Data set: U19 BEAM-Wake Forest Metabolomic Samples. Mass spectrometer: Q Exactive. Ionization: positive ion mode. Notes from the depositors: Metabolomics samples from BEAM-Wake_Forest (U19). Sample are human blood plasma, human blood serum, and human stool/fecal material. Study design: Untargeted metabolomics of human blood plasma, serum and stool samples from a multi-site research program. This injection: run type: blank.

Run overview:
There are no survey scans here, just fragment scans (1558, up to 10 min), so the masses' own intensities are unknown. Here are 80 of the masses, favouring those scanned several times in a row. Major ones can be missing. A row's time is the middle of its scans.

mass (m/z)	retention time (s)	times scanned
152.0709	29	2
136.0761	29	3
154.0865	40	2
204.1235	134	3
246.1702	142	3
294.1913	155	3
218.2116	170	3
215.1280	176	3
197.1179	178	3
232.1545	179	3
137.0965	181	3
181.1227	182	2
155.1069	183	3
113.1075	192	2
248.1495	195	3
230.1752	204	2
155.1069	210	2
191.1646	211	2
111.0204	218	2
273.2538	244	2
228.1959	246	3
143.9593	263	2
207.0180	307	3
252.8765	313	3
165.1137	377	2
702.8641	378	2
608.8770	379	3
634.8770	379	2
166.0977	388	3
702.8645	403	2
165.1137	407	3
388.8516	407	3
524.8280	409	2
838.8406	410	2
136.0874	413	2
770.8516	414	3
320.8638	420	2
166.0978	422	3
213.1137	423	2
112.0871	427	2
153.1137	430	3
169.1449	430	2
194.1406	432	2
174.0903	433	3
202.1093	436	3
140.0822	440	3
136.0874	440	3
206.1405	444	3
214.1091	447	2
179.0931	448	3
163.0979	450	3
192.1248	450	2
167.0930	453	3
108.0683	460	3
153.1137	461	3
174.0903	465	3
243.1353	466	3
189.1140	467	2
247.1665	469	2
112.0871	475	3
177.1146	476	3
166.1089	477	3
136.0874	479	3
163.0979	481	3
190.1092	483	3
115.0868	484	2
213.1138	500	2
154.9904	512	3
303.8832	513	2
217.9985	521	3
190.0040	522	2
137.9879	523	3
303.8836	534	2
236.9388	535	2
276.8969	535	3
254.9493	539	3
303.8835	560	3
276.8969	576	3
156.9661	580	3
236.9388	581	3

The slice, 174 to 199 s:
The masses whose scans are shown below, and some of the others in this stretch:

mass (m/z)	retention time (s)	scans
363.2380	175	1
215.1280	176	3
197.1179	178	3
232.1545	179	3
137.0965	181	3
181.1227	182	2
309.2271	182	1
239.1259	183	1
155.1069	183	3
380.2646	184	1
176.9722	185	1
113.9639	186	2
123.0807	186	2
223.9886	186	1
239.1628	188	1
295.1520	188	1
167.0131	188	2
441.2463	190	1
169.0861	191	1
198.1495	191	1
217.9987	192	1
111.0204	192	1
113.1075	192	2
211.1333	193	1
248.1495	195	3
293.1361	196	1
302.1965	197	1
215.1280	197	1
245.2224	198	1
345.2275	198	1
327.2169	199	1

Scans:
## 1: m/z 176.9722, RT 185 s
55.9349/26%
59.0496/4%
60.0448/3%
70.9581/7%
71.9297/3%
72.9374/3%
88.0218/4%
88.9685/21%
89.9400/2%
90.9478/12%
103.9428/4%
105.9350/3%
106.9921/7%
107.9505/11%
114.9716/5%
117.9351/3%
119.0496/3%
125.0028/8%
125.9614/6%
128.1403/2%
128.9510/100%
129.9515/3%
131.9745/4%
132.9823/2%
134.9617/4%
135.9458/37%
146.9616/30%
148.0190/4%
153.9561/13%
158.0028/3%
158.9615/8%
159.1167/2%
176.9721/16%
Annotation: Likely inorganic or metal-containing ion.

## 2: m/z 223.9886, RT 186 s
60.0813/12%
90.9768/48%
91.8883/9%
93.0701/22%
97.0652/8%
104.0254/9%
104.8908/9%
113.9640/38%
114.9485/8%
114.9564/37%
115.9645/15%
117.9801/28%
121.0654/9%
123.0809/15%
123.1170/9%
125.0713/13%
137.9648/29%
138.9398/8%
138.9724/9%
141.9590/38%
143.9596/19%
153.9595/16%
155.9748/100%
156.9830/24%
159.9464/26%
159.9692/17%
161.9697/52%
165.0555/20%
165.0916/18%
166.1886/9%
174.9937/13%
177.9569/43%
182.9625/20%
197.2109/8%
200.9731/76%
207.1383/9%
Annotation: Likely inorganic or metal-containing ion.

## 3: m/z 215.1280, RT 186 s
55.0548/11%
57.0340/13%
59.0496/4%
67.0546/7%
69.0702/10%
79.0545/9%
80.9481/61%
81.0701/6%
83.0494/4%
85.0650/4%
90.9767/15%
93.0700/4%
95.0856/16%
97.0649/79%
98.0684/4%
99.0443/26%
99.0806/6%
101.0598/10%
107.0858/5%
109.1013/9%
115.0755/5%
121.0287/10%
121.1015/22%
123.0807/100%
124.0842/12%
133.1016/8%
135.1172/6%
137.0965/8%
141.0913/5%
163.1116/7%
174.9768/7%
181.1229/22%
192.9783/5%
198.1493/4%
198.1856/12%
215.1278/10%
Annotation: Tentative composition C11H19O4+.
Peak formulas, by exact mass:
m/z 55.0548 C4H7+
m/z 57.0340 C3H5O+
m/z 59.0496 C3H7O+
m/z 67.0546 C5H7+
m/z 69.0702 C5H9+
m/z 79.0545 C6H7+
m/z 81.0701 C6H9+
m/z 83.0494 C5H7O+
m/z 85.0650 C5H9O+
m/z 93.0700 C7H9+
m/z 95.0856 C7H11+
m/z 97.0649 C6H9O+
m/z 99.0443 C5H7O2+
m/z 99.0806 C6H11O+
m/z 101.0598 C5H9O2+
m/z 107.0858 C8H11+
m/z 109.1013 C8H13+
m/z 115.0755 C6H11O2+
m/z 121.1015 C9H13+
m/z 123.0807 C8H11O+
m/z 133.1016 C10H13+
m/z 135.1172 C10H15+
m/z 137.0965 C9H13O+
m/z 141.0913 C8H13O2+
m/z 215.1278 precursor

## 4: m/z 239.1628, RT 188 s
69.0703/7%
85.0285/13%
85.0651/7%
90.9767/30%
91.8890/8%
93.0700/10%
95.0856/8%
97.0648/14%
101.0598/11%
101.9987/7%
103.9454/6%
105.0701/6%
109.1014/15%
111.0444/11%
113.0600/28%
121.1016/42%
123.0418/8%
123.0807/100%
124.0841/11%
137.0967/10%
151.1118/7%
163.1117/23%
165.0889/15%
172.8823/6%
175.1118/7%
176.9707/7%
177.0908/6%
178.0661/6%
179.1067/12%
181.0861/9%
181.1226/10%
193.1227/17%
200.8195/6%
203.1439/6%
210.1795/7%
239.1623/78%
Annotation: Fragments with one fitting formula: 163.1117 C11H15O+, 151.1118 C10H15O+, 137.0967 C9H13O+, 123.0807 C8H11O+, 121.1016 C9H13+, 113.0600 C6H9O2+, 111.0444 C6H7O2+, 109.1014 C8H13+, 105.0701 C8H9+, 101.0598 C5H9O2+, 97.0648 C6H9O+, 95.0856 C7H11+, 93.0700 C7H9+, 85.0651 C5H9O+, 85.0285 C4H5O2+, 69.0703 C5H9+. No confident formula. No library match.

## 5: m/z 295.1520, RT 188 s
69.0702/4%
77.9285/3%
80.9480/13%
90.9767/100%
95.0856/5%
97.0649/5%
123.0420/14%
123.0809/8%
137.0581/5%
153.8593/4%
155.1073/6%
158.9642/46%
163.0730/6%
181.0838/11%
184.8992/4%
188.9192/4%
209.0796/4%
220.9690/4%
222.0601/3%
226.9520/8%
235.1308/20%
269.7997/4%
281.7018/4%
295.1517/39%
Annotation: Tentative composition C14H24NaO5+. Another ion of the same compound would help confirm this. Much of the strong signal is not assigned to this ion.

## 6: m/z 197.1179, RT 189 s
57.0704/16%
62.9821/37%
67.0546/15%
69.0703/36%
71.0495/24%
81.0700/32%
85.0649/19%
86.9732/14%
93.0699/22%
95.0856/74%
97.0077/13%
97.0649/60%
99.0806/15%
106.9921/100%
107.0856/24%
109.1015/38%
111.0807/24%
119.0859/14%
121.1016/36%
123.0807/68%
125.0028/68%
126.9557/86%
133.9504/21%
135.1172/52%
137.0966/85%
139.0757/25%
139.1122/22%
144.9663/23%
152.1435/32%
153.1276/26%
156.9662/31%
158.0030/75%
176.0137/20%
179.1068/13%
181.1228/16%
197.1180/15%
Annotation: C11H17O3+; most likely C11H16O3 as [M+H]+. No structure assigned. A better scan would help confirm this.
Peak formulas, by exact mass:
m/z 57.0704 C4H9+
m/z 67.0546 C5H7+
m/z 69.0703 C5H9+
m/z 71.0495 C4H7O+
m/z 81.0700 C6H9+
m/z 85.0649 C5H9O+
m/z 93.0699 C7H9+
m/z 95.0856 C7H11+
m/z 97.0649 C6H9O+
m/z 99.0806 C6H11O+
m/z 107.0856 C8H11+
m/z 109.1015 C8H13+
m/z 111.0807 C7H11O+
m/z 119.0859 C9H11+
m/z 121.1016 C9H13+
m/z 123.0807 C8H11O+
m/z 135.1172 C10H15+
m/z 137.0966 C9H13O+
m/z 139.0757 C8H11O2+
m/z 139.1122 C9H15O+
m/z 153.1276 C10H17O+
m/z 179.1068 C11H15O2+
m/z 197.1180 precursor

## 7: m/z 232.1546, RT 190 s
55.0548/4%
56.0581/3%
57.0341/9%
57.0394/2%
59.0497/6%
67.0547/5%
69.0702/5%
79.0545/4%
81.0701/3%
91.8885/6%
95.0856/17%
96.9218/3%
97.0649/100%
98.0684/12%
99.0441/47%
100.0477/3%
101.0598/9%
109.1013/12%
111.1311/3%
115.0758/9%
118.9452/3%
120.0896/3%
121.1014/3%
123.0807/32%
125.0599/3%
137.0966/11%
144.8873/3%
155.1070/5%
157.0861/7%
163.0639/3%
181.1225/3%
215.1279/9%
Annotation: Composition C11H22NO4+; not identified further.
Peak formulas, by exact mass:
m/z 57.0341 C3H5O+
m/z 59.0497 C3H7O+
m/z 67.0547 C5H7+
m/z 69.0702 C5H9+
m/z 79.0545 C6H7+
m/z 95.0856 C7H11+
m/z 97.0649 C6H9O+
m/z 99.0441 C5H7O2+
m/z 101.0598 C5H9O2+
m/z 109.1013 C8H13+
m/z 115.0758 C6H11O2+
m/z 123.0807 C8H11O+
m/z 137.0966 C9H13O+
m/z 155.1070 C9H15O2+
m/z 157.0861 C8H13O3+
m/z 215.1279 C11H19O4+

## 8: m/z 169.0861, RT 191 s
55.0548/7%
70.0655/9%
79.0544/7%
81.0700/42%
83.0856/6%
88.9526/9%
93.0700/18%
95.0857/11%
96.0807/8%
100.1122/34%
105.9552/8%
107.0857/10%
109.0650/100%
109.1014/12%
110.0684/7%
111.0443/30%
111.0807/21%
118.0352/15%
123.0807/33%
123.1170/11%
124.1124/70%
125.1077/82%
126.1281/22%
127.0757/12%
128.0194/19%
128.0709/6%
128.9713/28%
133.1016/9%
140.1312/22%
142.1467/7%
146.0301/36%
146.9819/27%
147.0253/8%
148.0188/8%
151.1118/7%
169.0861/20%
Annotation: C9H13O3+; most likely C9H12O3 as [M+H]+. No structure assigned. Much of the strong signal is not assigned to this ion.

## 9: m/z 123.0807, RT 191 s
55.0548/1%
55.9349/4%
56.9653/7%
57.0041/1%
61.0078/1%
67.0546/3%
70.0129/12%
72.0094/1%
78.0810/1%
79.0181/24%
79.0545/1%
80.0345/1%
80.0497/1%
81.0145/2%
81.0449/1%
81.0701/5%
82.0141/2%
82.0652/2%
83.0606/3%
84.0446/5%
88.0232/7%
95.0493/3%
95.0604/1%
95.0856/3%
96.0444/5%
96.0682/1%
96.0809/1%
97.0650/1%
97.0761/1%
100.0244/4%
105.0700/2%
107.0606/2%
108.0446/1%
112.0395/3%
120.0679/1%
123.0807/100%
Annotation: C8H11O+; most likely C8H10O as [M+H]+. No structure assigned.

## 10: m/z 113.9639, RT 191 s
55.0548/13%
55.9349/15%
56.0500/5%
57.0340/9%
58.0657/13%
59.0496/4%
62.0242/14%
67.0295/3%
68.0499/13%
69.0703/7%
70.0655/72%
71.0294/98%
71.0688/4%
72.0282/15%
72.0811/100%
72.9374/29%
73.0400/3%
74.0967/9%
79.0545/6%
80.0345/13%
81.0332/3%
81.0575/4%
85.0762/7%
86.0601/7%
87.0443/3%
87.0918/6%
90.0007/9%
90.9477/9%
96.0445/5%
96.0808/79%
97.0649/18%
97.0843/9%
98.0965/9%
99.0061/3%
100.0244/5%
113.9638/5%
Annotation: Reads as iron adduct ion (FeC2H4NO+). A better scan would help confirm this.

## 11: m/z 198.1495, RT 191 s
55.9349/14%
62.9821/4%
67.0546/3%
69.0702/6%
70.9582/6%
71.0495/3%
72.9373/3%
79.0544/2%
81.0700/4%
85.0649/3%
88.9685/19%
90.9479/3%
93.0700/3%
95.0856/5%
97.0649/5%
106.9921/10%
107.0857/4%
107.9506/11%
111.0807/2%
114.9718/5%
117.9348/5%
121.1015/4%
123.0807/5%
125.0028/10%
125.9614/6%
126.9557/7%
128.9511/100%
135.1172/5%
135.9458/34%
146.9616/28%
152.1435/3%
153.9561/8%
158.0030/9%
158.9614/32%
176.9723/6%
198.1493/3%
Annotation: Tentative composition C11H20NO2+. Another ion of the same compound would help confirm this. Much of the strong signal is not assigned to this ion.

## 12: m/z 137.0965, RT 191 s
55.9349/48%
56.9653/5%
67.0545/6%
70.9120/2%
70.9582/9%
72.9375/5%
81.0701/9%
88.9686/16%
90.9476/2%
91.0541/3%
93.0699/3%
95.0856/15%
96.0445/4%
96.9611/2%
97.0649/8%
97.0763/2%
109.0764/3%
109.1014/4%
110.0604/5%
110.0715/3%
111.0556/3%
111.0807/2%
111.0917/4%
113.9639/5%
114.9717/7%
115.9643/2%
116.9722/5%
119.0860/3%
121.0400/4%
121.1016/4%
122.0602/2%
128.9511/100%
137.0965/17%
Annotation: C9H13O+; most likely C9H12O as [M+H]+. No structure assigned. Much of the strong signal is not assigned to this ion.

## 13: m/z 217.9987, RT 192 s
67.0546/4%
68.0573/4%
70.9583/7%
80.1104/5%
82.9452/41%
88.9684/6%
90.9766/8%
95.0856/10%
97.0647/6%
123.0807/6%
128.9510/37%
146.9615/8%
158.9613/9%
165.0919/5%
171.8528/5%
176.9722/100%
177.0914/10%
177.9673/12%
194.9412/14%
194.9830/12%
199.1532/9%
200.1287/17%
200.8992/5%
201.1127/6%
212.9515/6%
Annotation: Likely inorganic or metal-containing ion.

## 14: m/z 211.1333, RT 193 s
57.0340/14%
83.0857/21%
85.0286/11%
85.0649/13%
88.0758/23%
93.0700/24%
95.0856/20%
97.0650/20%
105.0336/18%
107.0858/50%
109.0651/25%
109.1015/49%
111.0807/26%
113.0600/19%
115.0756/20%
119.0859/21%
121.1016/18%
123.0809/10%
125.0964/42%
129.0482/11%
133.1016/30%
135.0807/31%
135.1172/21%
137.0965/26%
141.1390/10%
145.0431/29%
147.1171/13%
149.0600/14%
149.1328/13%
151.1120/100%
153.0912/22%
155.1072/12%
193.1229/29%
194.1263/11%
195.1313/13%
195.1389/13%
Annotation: Composition C12H19O3+; not identified further.
Peak formulas, by exact mass:
m/z 57.0340 C3H5O+
m/z 83.0857 C6H11+
m/z 85.0286 C4H5O2+
m/z 85.0649 C5H9O+
m/z 93.0700 C7H9+
m/z 95.0856 C7H11+
m/z 97.0650 C6H9O+
m/z 105.0336 C7H5O+
m/z 107.0858 C8H11+
m/z 109.0651 C7H9O+
m/z 109.1015 C8H13+
m/z 111.0807 C7H11O+
m/z 113.0600 C6H9O2+
m/z 115.0756 C6H11O2+
m/z 119.0859 C9H11+
m/z 121.1016 C9H13+
m/z 123.0809 C8H11O+
m/z 125.0964 C8H13O+
m/z 133.1016 C10H13+
m/z 135.0807 C9H11O+
m/z 135.1172 C10H15+
m/z 137.0965 C9H13O+
m/z 147.1171 C11H15+
m/z 149.0600 C9H9O2+
m/z 149.1328 C11H17+
m/z 151.1120 C10H15O+
m/z 153.0912 C9H13O2+
m/z 155.1072 C9H15O2+
m/z 193.1229 C12H17O2+

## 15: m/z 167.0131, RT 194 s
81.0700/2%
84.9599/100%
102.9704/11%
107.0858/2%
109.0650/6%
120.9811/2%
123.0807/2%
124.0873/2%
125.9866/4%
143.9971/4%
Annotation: Likely inorganic or metal-containing ion.

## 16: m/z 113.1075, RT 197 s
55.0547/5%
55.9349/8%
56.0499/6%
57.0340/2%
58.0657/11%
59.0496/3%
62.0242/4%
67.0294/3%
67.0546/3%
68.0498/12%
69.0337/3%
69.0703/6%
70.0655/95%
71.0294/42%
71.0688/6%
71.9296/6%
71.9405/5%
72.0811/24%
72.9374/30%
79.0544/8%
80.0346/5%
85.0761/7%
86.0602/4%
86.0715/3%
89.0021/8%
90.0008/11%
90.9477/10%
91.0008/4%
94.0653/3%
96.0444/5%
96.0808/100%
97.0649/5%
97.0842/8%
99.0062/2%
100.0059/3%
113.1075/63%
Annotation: C6H13N2+; most likely C6H12N2 as [M+H]+. No structure assigned.
Peak formulas, by exact mass:
m/z 55.0547 C4H7+
m/z 56.0499 C3H6N+
m/z 58.0657 C3H8N+
m/z 68.0498 C4H6N+
m/z 69.0703 C5H9+
m/z 70.0655 C4H8N+
m/z 72.0811 C4H10N+
m/z 85.0761 C4H9N2+
m/z 96.0808 C6H10N+
m/z 113.1075 precursor

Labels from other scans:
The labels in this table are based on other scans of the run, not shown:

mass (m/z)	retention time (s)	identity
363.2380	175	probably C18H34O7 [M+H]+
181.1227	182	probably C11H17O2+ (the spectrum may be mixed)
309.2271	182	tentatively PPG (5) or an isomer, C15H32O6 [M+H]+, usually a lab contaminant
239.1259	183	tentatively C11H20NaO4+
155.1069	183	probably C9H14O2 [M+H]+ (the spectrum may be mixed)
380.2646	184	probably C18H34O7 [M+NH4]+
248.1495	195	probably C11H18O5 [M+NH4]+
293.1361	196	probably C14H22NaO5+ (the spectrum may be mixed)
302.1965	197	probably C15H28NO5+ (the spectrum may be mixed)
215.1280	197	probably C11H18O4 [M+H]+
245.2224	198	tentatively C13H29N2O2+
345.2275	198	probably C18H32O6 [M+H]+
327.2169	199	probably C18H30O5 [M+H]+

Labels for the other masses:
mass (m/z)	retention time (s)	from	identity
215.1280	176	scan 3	tentatively C11H19O4+
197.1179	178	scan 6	probably C11H16O3 [M+H]+
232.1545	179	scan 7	C11H22NO4+
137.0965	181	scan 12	probably C9H12O [M+H]+ (the spectrum may be mixed)
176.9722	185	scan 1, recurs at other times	probably an inorganic or metal-containing ion (perhaps background, or a peak's tail)
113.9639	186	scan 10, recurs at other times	probably an iron adduct ion (perhaps background, or a peak's tail)
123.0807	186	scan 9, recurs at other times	probably C8H10O [M+H]+ (perhaps background, or a peak's tail)
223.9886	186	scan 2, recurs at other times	probably an inorganic or metal-containing ion (perhaps background, or a peak's tail)
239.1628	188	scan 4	unknown
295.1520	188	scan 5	tentatively C14H24NaO5+ (the spectrum may be mixed)
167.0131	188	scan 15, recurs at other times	probably an inorganic or metal-containing ion (perhaps background, or a peak's tail)
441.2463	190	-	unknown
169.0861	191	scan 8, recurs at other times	probably C9H12O3 [M+H]+ (the spectrum may be mixed) (perhaps background, or a peak's tail)
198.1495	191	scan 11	tentatively C11H20NO2+ (the spectrum may be mixed)
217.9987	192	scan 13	probably an inorganic or metal-containing ion
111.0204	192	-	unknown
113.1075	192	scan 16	probably C6H12N2 [M+H]+
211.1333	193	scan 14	C12H19O3+